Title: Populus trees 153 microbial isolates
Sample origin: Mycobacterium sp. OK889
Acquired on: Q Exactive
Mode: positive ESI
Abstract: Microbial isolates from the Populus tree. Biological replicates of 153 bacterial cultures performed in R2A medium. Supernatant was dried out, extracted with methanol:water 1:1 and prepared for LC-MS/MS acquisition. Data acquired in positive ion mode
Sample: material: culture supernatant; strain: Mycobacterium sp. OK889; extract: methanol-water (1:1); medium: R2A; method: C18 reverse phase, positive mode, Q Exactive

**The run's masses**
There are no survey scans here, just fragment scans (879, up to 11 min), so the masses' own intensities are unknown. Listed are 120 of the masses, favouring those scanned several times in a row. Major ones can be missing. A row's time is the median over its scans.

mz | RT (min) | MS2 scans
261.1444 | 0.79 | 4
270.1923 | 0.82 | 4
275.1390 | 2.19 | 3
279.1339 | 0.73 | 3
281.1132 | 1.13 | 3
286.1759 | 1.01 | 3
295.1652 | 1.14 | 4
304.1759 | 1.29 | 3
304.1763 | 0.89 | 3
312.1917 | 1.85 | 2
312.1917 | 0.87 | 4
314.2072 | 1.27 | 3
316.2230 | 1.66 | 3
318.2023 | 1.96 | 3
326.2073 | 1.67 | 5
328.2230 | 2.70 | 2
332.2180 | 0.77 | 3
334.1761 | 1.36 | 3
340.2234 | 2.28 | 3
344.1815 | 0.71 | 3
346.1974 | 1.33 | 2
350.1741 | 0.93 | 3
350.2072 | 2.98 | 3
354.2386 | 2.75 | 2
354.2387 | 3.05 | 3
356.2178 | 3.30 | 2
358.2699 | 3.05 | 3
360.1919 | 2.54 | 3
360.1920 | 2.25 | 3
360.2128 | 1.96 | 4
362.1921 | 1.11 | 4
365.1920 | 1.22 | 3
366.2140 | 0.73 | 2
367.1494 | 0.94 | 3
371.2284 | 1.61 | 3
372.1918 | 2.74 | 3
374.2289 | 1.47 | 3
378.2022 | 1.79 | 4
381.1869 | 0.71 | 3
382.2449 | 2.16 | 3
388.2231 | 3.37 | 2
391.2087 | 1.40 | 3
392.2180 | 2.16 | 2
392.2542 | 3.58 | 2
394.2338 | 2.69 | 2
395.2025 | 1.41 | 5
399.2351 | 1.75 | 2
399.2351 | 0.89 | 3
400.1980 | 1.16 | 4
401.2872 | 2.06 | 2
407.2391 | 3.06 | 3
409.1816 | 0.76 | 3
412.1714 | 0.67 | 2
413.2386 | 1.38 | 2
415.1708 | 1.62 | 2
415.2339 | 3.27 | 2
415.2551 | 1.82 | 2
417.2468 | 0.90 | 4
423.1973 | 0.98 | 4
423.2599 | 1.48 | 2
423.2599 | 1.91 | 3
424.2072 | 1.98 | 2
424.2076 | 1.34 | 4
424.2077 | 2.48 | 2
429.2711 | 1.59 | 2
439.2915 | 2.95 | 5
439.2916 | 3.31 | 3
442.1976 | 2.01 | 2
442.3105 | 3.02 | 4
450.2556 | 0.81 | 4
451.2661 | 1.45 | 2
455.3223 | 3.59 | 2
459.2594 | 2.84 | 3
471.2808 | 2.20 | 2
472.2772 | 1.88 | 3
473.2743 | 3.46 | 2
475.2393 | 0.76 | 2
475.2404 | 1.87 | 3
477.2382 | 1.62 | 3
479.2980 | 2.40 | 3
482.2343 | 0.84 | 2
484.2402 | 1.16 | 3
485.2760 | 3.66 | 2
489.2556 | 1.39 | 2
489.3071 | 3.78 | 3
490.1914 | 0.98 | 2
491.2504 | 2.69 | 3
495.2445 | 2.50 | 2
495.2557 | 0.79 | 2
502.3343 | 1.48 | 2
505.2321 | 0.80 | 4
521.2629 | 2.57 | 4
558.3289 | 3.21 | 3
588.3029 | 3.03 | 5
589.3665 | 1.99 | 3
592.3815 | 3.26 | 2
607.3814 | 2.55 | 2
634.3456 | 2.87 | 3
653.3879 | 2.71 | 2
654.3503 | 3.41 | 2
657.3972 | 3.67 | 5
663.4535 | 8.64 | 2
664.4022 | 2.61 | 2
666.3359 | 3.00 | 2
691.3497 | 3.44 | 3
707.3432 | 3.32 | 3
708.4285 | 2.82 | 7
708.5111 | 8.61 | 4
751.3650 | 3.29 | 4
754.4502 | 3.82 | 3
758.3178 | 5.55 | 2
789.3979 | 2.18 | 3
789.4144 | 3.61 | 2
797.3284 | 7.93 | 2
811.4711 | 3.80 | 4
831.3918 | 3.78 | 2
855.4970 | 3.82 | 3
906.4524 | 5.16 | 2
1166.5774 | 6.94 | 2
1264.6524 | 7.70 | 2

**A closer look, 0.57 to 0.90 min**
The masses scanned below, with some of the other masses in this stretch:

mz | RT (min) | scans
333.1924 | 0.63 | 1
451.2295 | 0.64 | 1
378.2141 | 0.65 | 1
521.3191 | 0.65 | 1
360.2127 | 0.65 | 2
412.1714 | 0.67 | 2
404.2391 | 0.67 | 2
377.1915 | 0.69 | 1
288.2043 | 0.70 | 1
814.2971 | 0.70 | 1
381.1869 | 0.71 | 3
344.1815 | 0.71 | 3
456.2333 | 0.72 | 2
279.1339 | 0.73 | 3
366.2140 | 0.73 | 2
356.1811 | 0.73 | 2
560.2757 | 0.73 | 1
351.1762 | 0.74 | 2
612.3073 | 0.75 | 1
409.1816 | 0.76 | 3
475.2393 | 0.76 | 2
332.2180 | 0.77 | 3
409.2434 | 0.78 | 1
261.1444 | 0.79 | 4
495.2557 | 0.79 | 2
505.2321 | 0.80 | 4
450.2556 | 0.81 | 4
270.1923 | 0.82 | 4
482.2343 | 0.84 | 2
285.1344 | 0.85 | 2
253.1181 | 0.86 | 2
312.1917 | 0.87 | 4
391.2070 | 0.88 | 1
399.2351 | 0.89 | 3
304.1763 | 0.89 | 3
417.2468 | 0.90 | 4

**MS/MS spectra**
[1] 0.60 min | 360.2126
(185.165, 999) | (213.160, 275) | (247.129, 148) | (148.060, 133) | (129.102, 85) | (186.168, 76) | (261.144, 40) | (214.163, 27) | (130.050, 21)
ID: Ion C16H30N3O6+, likely [M+H]+ of C16H29N3O6; structure open. Estimated probability 1.00. Likely class: Polypeptides.
Assigned peaks: 148.060 = C5H10NO4+; 185.165 = C10H21N2O+ (C6H9NO5 lost); 213.160 = C11H21N2O2+ (C5H9NO4 lost); 247.129 = C10H19N2O5+ (C6H11NO lost); 261.144 = C11H21N2O5+ (C5H9NO lost)
Possible structures for C16H29N3O6 [M+H]+ (probability): 7% Leu-Val-Glu, CC(C)CC(N)C(=O)NC(C(=O)NC(CCC(=O)O)C(=O)O)C(C)C; 5% Ile-Val-Glu, CCC(C)C(N)C(=O)NC(C(=O)NC(CCC(=O)O)C(=O)O)C(C)C; 88% something else

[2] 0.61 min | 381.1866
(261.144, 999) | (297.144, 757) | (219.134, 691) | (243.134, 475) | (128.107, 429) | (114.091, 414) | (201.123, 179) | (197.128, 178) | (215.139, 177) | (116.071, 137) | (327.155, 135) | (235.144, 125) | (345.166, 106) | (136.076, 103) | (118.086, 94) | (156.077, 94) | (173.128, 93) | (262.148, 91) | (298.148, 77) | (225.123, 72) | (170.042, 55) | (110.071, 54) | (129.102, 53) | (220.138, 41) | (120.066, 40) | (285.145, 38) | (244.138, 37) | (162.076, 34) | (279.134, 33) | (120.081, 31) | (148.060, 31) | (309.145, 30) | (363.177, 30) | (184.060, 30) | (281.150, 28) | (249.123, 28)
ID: Tentative composition C15H29N2O9+. Estimated probability 0.79.
Assigned peaks: 114.091 = C6H12NO+; 116.071 = C5H10NO2+; 118.086 = C5H12NO2+; 128.107 = C7H14NO+; 173.128 = C8H17N2O2+; 197.128 = C10H17N2O2+ (C5H12O7 lost); 201.123 = C9H17N2O3+ (C6H12O6 lost); 215.139 = C10H19N2O3+ (C5H10O6 lost); 219.134 = C9H19N2O4+ (C6H10O5 lost); 235.144 = C13H19N2O2+; 243.134 = C11H19N2O4+ (C4H10O5 lost); 261.144 = C11H21N2O5+ (C4H8O4 lost); 297.144 = C14H21N2O5+; 327.155 = C15H23N2O6+ (3 H2O lost); 345.166 = C15H25N2O7+ (2 H2O lost)

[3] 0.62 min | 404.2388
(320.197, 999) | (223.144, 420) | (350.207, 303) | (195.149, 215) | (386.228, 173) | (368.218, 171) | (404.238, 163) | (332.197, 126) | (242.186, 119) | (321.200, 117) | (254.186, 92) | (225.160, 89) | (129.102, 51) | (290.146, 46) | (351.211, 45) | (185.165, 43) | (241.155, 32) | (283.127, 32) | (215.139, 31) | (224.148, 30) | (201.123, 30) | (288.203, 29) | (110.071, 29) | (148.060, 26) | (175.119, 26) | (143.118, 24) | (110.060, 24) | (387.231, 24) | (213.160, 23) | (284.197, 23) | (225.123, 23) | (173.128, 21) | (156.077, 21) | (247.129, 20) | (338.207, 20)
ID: Ion C18H34N3O7+, likely [M+H]+ of C18H33N3O7; structure open. Estimated probability 0.81.
Assigned peaks: 185.165 = C10H21N2O+; 195.149 = C11H19N2O+; 223.144 = C12H19N2O2+ (C6H15NO5 lost); 225.160 = C12H21N2O2+ (C6H13NO5 lost); 242.186 = C12H24N3O2+ (C6H10O5 lost); 254.186 = C13H24N3O2+ (C5H10O5 lost); 320.197 = C17H26N3O3+; 332.197 = C18H26N3O3+; 350.207 = C18H28N3O4+ (3 H2O lost); 368.218 = C18H30N3O5+ (2 H2O lost); 386.228 = C18H32N3O6+ (H2O lost); 404.238 = C18H34N3O7+ (precursor)

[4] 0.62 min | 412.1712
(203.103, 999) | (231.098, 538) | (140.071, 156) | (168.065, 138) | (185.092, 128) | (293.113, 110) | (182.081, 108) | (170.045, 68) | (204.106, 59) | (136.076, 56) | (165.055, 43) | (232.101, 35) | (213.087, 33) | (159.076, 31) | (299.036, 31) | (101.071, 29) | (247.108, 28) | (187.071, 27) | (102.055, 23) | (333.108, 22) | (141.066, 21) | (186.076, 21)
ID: Tentatively Thr-Glu-Tyr, CC(O)C(N)C(=O)NC(CCC(=O)O)C(=O)NC(Cc1ccc(O)cc1)C(=O)O or a related isomer (C18H25N3O8, [M+H]+). Estimated probability 0.52.
Assigned peaks: 140.071 = C7H10NO2+; 165.055 = C9H9O3+; 168.065 = C8H10NO3+; 170.045 = C7H8NO4+; 182.081 = C9H12NO3+; 185.092 = C8H13N2O3+; 203.103 = C8H15N2O4+; 231.098 = C9H15N2O5+ (C9H11NO3 lost); 293.113 = C14H17N2O5+ (C4H9NO3 lost)
Possible structures for C18H25N3O8 [M+H]+ (probability): 25% Thr-Glu-Tyr, CC(O)C(N)C(=O)NC(CCC(=O)O)C(=O)NC(Cc1ccc(O)cc1)C(=O)O; 75% something else

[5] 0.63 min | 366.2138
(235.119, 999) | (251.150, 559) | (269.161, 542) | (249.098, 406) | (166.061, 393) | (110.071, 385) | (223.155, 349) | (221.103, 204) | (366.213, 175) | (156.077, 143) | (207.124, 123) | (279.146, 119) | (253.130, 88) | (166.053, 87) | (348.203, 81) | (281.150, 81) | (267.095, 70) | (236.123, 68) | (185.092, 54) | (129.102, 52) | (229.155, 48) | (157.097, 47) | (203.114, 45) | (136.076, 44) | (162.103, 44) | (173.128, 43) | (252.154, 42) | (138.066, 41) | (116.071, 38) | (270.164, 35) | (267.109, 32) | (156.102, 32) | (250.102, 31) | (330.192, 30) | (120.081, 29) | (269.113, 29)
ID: Ion C17H28N5O4+, likely [M+H]+ of C17H27N5O4; structure open. Estimated probability 0.99.
Assigned peaks: 110.071 = C5H8N3+; 138.066 = C6H8N3O+; 156.077 = C6H10N3O2+; 157.097 = C7H13N2O2+; 162.103 = C9H12N3+; 166.061 = C7H8N3O2+; 173.128 = C8H17N2O2+ (C9H11N3O2 lost); 185.092 = C8H13N2O3+ (C9H15N3O lost); 203.114 = C7H15N4O3+ (C10H13NO lost); 207.124 = C10H15N4O+ (C7H13NO3 lost); 221.103 = C10H13N4O2+ (C7H15NO2 lost); 223.155 = C11H19N4O+ (C6H9NO3 lost); 229.155 = C11H21N2O3+ (C6H7N3O lost); 235.119 = C11H15N4O2+ (C6H13NO2 lost); 249.098 = C11H13N4O3+ (C6H15NO lost); 251.150 = C12H19N4O2+ (C5H9NO2 lost); 253.130 = C11H17N4O3+ (C6H11NO lost); 269.161 = C12H21N4O3+ (C5H7NO lost); 279.146 = C13H19N4O3+ (C4H9NO lost); 281.150 = C14H21N2O4+ (C3H7N3 lost); 348.203 = C17H26N5O3+ (H2O lost); 366.213 = C17H28N5O4+ (precursor)
Possible structures for C17H27N5O4 [M+H]+ (probability): 11% CC(C)CC(NC(=O)C(Cc1cnc[nH]1)NC(=O)C1CCCN1)C(=O)O; 6% CCC(C)C(NC(=O)C(Cc1cnc[nH]1)NC(=O)C1CCCN1)C(=O)O; 83% something else

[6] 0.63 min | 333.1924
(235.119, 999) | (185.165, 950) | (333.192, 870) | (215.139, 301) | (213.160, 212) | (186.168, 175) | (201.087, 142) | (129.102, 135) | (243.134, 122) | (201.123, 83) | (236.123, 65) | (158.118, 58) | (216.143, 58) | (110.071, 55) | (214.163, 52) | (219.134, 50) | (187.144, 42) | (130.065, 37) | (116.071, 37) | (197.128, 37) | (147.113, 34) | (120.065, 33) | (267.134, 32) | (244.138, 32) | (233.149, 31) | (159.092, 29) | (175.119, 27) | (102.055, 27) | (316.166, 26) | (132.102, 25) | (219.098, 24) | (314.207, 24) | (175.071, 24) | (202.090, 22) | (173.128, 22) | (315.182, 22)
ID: Formula only (level 4): C17H24N4O3, [M+H]+.
Assigned peaks: 110.071 = C5H8N3+; 158.118 = C8H16NO2+ (C9H9N3O lost); 185.165 = C10H21N2O+ (C7H4N2O2 lost); 187.144 = C9H19N2O2+ (C8H6N2O lost); 201.123 = C9H17N2O3+ (C8H8N2 lost); 213.160 = C11H21N2O2+ (C6H4N2O lost); 215.139 = C10H19N2O3+ (C7H6N2 lost); 235.119 = C11H15N4O2+ (C6H10O lost); 333.192 = C17H25N4O3+ (precursor)

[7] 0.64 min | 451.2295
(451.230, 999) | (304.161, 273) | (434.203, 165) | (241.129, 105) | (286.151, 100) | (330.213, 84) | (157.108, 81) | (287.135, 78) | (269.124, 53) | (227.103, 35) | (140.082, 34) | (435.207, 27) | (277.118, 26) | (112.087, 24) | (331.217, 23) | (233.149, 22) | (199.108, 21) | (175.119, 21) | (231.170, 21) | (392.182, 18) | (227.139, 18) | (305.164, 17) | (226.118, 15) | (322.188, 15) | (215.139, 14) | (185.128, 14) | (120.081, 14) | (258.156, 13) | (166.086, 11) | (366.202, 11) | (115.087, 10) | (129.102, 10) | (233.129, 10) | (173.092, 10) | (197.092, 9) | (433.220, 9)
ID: Tentatively Arg-Glu-Phe, NC(N)=NCCCC(N)C(=O)NC(CCC(=O)O)C(=O)NC(Cc1ccccc1)C(=O)O or a related isomer (C20H30N6O6, [M+H]+). Estimated probability 0.52.
Assigned peaks: 112.087 = C5H10N3+; 140.082 = C6H10N3O+; 157.108 = C6H13N4O+; 166.086 = C9H12NO2+; 175.119 = C6H15N4O2+; 185.128 = C9H17N2O2+; 199.108 = C9H15N2O3+; 215.139 = C10H19N2O3+; 226.118 = C10H16N3O3+; 227.103 = C10H15N2O4+; 227.139 = C11H19N2O3+; 231.170 = C11H23N2O3+; 233.149 = C10H21N2O4+; 241.129 = C10H17N4O3+; 258.156 = C10H20N5O3+ (C10H11NO3 lost); 269.124 = C11H17N4O4+ (C9H14N2O2 lost); 277.118 = C14H17N2O4+ (C6H14N4O2 lost); 286.151 = C11H20N5O4+ (C9H11NO2 lost); 287.135 = C11H19N4O5+ (C9H12N2O lost); 304.161 = C11H22N5O5+ (C9H9NO lost); 322.188 = C15H24N5O3+ (C5H7NO3 lost); 330.213 = C14H28N5O4+ (C6H3NO2 lost); 392.182 = C19H26N3O6+ (CH5N3 lost); 434.203 = C20H28N5O6+ (NH3 lost); 451.230 = C20H31N6O6+ (precursor)
Possible structures for C20H30N6O6 [M+H]+ (probability): 22% Arg-Glu-Phe, NC(N)=NCCCC(N)C(=O)NC(CCC(=O)O)C(=O)NC(Cc1ccccc1)C(=O)O; 78% something else

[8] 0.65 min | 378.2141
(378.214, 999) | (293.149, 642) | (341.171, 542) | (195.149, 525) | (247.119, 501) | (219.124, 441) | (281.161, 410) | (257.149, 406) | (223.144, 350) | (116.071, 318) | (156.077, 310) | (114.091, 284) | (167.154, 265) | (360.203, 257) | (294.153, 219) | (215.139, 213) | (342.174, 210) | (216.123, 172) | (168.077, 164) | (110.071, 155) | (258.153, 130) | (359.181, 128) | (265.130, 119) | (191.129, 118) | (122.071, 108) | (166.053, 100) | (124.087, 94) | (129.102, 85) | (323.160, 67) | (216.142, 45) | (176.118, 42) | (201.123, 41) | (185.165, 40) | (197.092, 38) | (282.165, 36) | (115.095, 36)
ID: Tentative composition C18H28N5O4+. A better scan would help confirm this. Estimated probability 0.86.
Assigned peaks: 110.071 = C5H8N3+; 114.091 = C6H12NO+; 116.071 = C5H10NO2+; 122.071 = C6H8N3+; 124.087 = C6H10N3+; 156.077 = C6H10N3O2+; 166.053 = C11H6N2+•; 167.154 = C10H19N2+; 168.077 = C7H10N3O2+; 176.118 = C10H14N3+; 185.165 = C10H21N2O+ (C8H7N3O3 lost); 191.129 = C10H15N4+ (C8H13NO4 lost); 195.149 = C11H19N2O+ (C7H9N3O3 lost); 197.092 = C9H13N2O3+ (C9H15N3O lost); 201.123 = C9H17N2O3+ (C9H11N3O lost); 215.139 = C10H19N2O3+ (C8H9N3O lost); 216.123 = C10H18NO4+ (C8H10N4 lost); 219.124 = C11H15N4O+ (C7H13NO3 lost); 223.144 = C12H19N2O2+ (C6H9N3O2 lost); 247.119 = C12H15N4O2+ (C6H13NO2 lost); 257.149 = C12H21N2O4+ (C6H7N3 lost); 265.130 = C12H17N4O3+ (C6H11NO lost); 281.161 = C13H21N4O3+ (C5H7NO lost); 293.149 = C15H21N2O4+ (C3H7N3 lost); 323.160 = C14H21N5O4+•; 360.203 = C18H26N5O3+ (H2O lost); 378.214 = C18H28N5O4+ (precursor)

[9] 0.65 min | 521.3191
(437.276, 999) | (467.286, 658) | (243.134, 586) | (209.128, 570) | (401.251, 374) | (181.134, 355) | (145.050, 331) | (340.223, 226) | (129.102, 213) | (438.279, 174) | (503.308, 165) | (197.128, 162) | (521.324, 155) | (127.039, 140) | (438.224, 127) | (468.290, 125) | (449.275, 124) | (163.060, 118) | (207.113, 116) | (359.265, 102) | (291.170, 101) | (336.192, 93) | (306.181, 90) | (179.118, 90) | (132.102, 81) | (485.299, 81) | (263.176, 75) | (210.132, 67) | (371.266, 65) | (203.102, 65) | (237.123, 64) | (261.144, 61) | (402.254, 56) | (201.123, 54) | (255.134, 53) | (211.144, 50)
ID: Neutral losses: H2O to 503.308, 3 H2O to 467.286, C6H10O5 to 359.265. Small ions: 132.102 C6H14NO2+, 127.039 C6H7O3+. Candidate ion formulas, none certain: C23H45N4O9+ 0.11. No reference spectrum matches.

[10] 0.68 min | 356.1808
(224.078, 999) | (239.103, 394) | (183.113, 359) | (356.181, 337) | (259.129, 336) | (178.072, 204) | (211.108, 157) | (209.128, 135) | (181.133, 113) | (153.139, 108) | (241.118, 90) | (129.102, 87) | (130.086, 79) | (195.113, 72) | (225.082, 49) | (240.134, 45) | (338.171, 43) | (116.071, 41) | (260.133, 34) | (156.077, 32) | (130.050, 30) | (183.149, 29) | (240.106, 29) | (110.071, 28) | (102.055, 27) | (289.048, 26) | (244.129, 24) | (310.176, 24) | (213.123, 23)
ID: Ion C16H26N3O6+, likely [M+H]+ of C16H25N3O6; structure open. Estimated probability 0.98.
Assigned peaks: 116.071 = C5H10NO2+; 130.086 = C6H12NO2+; 153.139 = C9H17N2+; 181.133 = C10H17N2O+ (C6H9NO5 lost); 183.113 = C9H15N2O2+ (C7H11NO4 lost); 195.113 = C10H15N2O2+ (C6H11NO4 lost); 209.128 = C11H17N2O2+ (C5H9NO4 lost); 211.108 = C10H15N2O3+ (C6H11NO3 lost); 239.103 = C11H15N2O4+ (C5H11NO2 lost); 240.134 = C11H18N3O3+ (C5H8O3 lost); 241.118 = C11H17N2O4+ (C5H9NO2 lost); 259.129 = C11H19N2O5+ (C5H7NO lost); 338.171 = C16H24N3O5+ (H2O lost); 356.181 = C16H26N3O6+ (precursor)

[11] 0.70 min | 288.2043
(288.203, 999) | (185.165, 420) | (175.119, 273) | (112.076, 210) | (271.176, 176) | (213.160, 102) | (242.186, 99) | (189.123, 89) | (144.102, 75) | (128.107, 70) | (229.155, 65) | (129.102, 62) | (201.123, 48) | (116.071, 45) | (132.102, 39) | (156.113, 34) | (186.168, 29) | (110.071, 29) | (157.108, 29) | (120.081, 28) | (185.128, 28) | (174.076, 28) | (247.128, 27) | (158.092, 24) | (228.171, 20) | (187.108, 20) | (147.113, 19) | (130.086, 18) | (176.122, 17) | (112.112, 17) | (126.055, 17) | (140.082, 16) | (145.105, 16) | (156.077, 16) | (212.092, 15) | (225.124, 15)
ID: Tentative composition C12H26N5O3+. Estimated probability 0.80.
Assigned peaks: 110.071 = C5H8N3+ (C7H18N2O3 lost); 112.076 = C6H10NO+ (C6H16N4O2 lost); 112.112 = C7H14N+ (C5H12N4O3 lost); 116.071 = C5H10NO2+ (C7H16N4O lost); 128.107 = C7H14NO+ (C5H12N4O2 lost); 130.086 = C6H12NO2+ (C6H14N4O lost); 132.102 = C6H14NO2+ (C6H12N4O lost); 144.102 = C7H14NO2+ (C5H12N4O lost); 147.113 = C6H15N2O2+ (C6H11N3O lost); 156.113 = C7H14N3O+ (C5H12N2O2 lost); 157.108 = C6H13N4O+ (C6H13NO2 lost); 158.092 = C6H12N3O2+ (C6H14N2O lost); 175.119 = C6H15N4O2+ (C6H11NO lost); 185.128 = C9H17N2O2+ (C3H9N3O lost); 185.165 = C10H21N2O+ (C2H5N3O2 lost); 187.108 = C8H15N2O3+ (C4H11N3 lost); 189.123 = C8H17N2O3+ (C4H9N3 lost); 201.123 = C9H17N2O3+ (C3H9N3 lost); 213.160 = C11H21N2O2+ (CH5N3O lost); 228.171 = C11H22N3O2+ (CH4N2O lost); 229.155 = C11H21N2O3+ (CH5N3 lost); 271.176 = C12H23N4O3+ (NH3 lost); 288.203 = C12H26N5O3+ (precursor)

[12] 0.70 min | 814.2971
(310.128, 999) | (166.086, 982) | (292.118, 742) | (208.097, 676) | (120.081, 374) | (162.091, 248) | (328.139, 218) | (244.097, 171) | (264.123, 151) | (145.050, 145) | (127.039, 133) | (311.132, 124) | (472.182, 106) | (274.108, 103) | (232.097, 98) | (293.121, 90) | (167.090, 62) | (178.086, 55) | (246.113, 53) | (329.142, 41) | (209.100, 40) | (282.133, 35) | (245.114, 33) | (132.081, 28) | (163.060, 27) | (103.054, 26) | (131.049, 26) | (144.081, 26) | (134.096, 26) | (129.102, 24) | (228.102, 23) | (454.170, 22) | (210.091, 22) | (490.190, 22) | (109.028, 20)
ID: Ion C33H52NO22+, likely [M+H]+ of C33H51NO22; structure open. Estimated probability 0.97.
Assigned peaks: 127.039 = C6H7O3+; 145.050 = C6H9O4+; 162.091 = C10H12NO+; 166.086 = C9H12NO2+; 178.086 = C10H12NO2+; 208.097 = C11H14NO3+; 232.097 = C13H14NO3+; 244.097 = C14H14NO3+; 246.113 = C14H16NO3+; 264.123 = C14H18NO4+; 274.108 = C15H16NO4+; 292.118 = C15H18NO5+; 310.128 = C15H20NO6+; 328.139 = C15H22NO7+; 472.182 = C21H30NO11+

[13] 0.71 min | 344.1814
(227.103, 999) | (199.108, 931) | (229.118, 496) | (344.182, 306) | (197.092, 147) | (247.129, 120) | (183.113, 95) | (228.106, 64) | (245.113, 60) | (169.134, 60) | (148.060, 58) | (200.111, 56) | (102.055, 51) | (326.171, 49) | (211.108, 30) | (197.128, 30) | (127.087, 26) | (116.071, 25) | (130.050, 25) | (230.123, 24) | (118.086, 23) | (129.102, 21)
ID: Tentatively Pro-Glu-Val, CC(C)C(NC(=O)C(CCC(=O)O)NC(=O)C1CCCN1)C(=O)O or a related isomer (C15H25N3O6, [M+H]+). Estimated probability 0.62. Likely class: Carboxylic acids and derivatives.
Assigned peaks: 102.055 = C4H8NO2+; 148.060 = C5H10NO4+ (C10H16N2O2 lost); 169.134 = C9H17N2O+ (C6H9NO5 lost); 183.113 = C9H15N2O2+ (C6H11NO4 lost); 197.092 = C9H13N2O3+ (C6H13NO3 lost); 199.108 = C9H15N2O3+ (C6H11NO3 lost); 227.103 = C10H15N2O4+ (C5H11NO2 lost); 229.118 = C10H17N2O4+ (C5H9NO2 lost); 245.113 = C10H17N2O5+ (C5H9NO lost); 247.129 = C10H19N2O5+ (C5H7NO lost); 326.171 = C15H24N3O5+ (H2O lost); 344.182 = C15H26N3O6+ (precursor)

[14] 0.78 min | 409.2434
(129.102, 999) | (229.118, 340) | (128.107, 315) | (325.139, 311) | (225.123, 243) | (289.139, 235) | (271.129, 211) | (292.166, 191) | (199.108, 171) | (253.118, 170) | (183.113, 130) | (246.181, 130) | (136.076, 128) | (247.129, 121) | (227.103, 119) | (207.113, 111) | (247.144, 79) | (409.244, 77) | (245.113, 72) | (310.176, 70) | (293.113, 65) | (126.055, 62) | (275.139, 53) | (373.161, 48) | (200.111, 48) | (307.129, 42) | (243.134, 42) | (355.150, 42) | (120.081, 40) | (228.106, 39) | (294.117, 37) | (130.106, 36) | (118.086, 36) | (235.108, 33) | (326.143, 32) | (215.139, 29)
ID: Tentatively Tyr-Lys-Val, CC(C)C(NC(=O)C(CCCCN)NC(=O)C(N)Cc1ccc(O)cc1)C(=O)O or a related isomer (C20H32N4O5, [M+H]+). Estimated probability 0.52.
Assigned peaks: 126.055 = C6H8NO2+; 128.107 = C7H14NO+; 183.113 = C9H15N2O2+; 199.108 = C9H15N2O3+; 207.113 = C11H15N2O2+; 225.123 = C11H17N2O3+ (C9H16N2O2 lost); 227.103 = C10H15N2O4+ (C10H18N2O lost); 229.118 = C10H17N2O4+ (C10H16N2O lost); 243.134 = C11H19N2O4+ (C9H14N2O lost); 245.113 = C10H17N2O5+ (C10H16N2 lost); 246.181 = C11H24N3O3+ (C9H9NO2 lost); 247.129 = C10H19N2O5+ (C10H14N2 lost); 247.144 = C14H19N2O2+ (C6H14N2O3 lost); 253.118 = C12H17N2O4+ (C8H16N2O lost); 271.129 = C12H19N2O5+ (C8H14N2 lost); 275.139 = C15H19N2O3+ (C5H14N2O2 lost); 292.166 = C15H22N3O3+ (C5H11NO2 lost); 293.113 = C14H17N2O5+ (C6H16N2 lost); 307.129 = C15H19N2O5+ (C5H14N2 lost); 310.176 = C15H24N3O4+ (C5H9NO lost); 409.244 = C20H33N4O5+ (precursor)
Possible structures for C20H32N4O5 [M+H]+ (probability): 32% Tyr-Lys-Val, CC(C)C(NC(=O)C(CCCCN)NC(=O)C(N)Cc1ccc(O)cc1)C(=O)O; 68% something else

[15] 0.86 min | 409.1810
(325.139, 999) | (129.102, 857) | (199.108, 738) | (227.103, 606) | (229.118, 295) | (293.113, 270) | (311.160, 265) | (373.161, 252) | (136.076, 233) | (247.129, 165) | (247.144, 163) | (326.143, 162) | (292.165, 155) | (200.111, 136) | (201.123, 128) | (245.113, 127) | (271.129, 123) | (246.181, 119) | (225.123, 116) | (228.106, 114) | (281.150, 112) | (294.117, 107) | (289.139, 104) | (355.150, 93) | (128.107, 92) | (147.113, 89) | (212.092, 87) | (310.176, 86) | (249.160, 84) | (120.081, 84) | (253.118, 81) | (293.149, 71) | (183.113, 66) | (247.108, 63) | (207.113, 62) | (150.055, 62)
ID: Ion C16H29N2O10+, likely [M+H]+ of C16H28N2O10; structure open. Estimated probability 0.84.
Assigned peaks: 128.107 = C7H14NO+; 147.113 = C6H15N2O2+; 150.055 = C8H8NO2+; 183.113 = C9H15N2O2+; 199.108 = C9H15N2O3+; 201.123 = C9H17N2O3+; 207.113 = C11H15N2O2+; 212.092 = C10H14NO4+ (C6H15NO6 lost); 225.123 = C11H17N2O3+ (C5H12O7 lost); 227.103 = C10H15N2O4+ (C6H14O6 lost); 229.118 = C10H17N2O4+ (C6H12O6 lost); 245.113 = C10H17N2O5+ (C6H12O5 lost); 247.108 = C13H15N2O3+; 247.129 = C10H19N2O5+ (C6H10O5 lost); 247.144 = C14H19N2O2+; 249.160 = C14H21N2O2+; 271.129 = C12H19N2O5+ (C4H10O5 lost); 281.150 = C14H21N2O4+; 289.139 = C12H21N2O6+ (C4H8O4 lost); 293.113 = C14H17N2O5+; 293.149 = C15H21N2O4+; 311.160 = C15H23N2O5+; 325.139 = C15H21N2O6+; 355.150 = C16H23N2O7+ (3 H2O lost); 373.161 = C16H25N2O8+ (2 H2O lost)

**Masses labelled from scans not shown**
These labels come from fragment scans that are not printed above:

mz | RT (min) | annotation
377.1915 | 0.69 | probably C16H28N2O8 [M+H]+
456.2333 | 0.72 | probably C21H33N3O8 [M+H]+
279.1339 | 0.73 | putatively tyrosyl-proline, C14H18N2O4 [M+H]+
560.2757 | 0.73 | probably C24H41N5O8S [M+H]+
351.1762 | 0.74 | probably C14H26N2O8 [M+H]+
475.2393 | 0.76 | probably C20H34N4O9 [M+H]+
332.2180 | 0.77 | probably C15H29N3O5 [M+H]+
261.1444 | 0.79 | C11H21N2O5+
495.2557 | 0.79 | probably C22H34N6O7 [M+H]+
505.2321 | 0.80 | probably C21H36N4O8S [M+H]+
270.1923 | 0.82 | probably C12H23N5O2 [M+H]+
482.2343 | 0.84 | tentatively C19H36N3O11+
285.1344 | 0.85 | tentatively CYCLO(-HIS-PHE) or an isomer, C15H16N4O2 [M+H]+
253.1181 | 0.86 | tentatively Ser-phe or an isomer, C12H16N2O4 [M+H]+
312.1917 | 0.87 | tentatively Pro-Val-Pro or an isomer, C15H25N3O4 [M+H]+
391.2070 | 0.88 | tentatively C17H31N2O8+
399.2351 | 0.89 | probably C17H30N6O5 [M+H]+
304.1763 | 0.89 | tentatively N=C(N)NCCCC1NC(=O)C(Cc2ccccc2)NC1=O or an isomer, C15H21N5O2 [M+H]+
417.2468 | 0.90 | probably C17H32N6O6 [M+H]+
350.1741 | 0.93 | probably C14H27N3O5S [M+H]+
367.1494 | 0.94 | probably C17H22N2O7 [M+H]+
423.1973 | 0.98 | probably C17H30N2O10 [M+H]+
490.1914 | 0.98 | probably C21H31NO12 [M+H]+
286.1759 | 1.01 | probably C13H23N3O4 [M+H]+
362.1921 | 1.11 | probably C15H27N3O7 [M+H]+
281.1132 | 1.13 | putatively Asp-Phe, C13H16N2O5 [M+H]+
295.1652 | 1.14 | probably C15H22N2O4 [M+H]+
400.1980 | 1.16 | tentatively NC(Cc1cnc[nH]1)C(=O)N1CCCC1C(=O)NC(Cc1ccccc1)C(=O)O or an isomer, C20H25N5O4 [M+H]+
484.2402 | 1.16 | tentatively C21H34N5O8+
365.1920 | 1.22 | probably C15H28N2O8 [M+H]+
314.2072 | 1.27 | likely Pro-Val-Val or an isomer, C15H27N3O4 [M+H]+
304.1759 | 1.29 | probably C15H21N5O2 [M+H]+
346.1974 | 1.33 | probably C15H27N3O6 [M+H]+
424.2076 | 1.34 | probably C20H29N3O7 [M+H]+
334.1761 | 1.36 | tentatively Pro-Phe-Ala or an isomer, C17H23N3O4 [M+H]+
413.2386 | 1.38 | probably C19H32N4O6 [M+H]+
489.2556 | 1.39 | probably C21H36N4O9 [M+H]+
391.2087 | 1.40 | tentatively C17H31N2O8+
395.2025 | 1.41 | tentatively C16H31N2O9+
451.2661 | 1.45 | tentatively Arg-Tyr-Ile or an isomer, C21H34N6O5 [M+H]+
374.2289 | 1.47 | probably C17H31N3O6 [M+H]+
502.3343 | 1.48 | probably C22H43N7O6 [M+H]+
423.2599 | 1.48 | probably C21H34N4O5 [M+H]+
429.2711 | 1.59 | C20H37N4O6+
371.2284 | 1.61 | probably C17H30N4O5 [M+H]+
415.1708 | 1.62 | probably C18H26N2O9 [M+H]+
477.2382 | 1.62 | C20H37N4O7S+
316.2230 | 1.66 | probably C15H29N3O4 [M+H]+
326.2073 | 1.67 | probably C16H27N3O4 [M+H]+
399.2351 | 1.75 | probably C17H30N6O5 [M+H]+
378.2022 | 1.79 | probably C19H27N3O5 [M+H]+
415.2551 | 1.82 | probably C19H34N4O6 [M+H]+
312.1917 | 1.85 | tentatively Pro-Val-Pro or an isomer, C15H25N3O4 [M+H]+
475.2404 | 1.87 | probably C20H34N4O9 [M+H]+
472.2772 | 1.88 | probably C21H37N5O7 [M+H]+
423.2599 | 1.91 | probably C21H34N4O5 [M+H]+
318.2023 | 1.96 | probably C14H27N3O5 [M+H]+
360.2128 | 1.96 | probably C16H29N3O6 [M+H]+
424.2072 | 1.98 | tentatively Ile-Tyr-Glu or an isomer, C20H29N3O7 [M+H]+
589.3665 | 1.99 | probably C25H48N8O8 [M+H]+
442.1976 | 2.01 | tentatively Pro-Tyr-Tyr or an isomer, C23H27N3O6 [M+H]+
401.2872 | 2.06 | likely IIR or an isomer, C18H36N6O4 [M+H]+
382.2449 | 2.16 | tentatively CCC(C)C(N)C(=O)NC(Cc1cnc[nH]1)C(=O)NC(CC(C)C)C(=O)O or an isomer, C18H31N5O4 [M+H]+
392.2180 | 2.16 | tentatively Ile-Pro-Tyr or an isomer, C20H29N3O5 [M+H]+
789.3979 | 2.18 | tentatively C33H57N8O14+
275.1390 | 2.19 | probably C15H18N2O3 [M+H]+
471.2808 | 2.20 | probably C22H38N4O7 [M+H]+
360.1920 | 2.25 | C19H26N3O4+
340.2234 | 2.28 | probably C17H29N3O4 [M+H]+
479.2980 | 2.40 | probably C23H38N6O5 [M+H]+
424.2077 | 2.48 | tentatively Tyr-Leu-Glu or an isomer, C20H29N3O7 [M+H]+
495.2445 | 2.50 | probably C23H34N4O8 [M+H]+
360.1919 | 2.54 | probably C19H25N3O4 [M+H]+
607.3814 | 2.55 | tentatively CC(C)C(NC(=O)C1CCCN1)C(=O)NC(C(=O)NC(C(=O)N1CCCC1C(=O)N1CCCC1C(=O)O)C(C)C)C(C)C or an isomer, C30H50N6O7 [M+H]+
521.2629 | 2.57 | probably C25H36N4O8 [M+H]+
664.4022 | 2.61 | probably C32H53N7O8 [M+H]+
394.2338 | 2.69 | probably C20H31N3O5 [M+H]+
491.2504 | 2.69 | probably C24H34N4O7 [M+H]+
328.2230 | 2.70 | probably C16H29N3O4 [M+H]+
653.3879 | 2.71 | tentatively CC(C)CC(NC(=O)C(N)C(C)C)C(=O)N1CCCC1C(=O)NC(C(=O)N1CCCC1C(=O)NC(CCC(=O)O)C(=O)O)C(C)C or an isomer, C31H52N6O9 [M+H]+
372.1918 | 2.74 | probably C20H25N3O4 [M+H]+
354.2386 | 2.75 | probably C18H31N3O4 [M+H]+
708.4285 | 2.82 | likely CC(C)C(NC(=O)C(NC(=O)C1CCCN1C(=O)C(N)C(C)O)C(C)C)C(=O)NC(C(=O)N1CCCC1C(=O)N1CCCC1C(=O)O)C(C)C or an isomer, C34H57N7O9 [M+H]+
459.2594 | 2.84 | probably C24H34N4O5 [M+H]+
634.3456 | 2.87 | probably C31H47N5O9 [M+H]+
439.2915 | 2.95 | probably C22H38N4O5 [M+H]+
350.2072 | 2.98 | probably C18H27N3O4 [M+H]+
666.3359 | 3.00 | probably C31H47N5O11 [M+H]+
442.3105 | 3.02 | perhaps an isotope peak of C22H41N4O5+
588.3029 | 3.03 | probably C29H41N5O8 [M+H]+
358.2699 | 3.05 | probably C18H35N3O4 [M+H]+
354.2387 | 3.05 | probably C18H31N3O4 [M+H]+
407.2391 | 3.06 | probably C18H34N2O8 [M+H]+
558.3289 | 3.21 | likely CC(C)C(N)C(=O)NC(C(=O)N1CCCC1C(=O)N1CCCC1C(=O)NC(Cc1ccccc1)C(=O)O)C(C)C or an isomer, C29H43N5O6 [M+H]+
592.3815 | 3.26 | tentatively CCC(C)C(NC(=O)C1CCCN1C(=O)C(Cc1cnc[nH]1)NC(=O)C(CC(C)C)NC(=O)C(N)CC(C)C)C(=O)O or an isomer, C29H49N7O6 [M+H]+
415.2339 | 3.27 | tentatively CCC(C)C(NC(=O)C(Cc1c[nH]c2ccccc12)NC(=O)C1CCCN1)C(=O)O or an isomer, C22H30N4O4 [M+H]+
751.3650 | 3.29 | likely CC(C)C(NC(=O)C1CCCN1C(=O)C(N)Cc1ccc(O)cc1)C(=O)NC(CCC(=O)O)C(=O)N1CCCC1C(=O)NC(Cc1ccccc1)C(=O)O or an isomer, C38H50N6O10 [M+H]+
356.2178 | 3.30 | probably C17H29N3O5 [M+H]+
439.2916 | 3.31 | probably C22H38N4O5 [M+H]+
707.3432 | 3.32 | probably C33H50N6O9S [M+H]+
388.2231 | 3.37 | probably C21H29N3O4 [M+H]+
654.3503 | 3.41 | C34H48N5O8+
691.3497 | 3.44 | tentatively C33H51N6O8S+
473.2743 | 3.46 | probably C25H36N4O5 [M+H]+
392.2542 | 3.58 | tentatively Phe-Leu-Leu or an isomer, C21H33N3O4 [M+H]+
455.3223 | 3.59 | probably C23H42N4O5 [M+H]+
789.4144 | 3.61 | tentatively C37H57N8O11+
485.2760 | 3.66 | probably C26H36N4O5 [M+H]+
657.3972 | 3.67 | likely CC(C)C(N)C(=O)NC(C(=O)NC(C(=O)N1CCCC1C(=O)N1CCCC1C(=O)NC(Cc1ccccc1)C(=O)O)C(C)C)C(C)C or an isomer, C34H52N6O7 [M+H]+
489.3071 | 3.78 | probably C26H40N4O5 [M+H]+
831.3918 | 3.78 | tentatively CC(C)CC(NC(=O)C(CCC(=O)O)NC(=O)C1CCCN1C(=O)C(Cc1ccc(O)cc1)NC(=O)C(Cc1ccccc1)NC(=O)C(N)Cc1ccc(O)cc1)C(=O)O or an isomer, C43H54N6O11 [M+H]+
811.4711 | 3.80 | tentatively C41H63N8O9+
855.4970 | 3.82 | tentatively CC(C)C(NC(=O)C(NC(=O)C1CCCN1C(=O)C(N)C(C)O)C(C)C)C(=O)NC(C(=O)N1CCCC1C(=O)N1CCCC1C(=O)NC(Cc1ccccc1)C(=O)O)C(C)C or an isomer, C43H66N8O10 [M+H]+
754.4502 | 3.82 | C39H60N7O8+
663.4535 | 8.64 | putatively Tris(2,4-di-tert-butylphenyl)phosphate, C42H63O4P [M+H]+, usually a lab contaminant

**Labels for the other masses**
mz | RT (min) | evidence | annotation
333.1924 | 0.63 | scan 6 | probably C17H24N4O3 [M+H]+
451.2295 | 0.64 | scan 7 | tentatively Arg-Glu-Phe or an isomer, C20H30N6O6 [M+H]+
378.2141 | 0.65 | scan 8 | tentatively C18H28N5O4+
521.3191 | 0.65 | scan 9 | unknown
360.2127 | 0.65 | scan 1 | probably C16H29N3O6 [M+H]+
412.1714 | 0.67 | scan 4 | tentatively Thr-Glu-Tyr or an isomer, C18H25N3O8 [M+H]+
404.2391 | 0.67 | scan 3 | probably C18H33N3O7 [M+H]+
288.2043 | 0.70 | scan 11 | tentatively C12H26N5O3+
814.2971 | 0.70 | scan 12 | probably C33H51NO22 [M+H]+
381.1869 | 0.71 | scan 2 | tentatively C15H29N2O9+
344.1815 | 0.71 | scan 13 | tentatively Pro-Glu-Val or an isomer, C15H25N3O6 [M+H]+
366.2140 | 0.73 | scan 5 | probably C17H27N5O4 [M+H]+
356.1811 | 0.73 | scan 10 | probably C16H25N3O6 [M+H]+
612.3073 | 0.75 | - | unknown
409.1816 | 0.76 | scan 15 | probably C16H28N2O10 [M+H]+
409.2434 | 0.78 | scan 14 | tentatively Tyr-Lys-Val or an isomer, C20H32N4O5 [M+H]+
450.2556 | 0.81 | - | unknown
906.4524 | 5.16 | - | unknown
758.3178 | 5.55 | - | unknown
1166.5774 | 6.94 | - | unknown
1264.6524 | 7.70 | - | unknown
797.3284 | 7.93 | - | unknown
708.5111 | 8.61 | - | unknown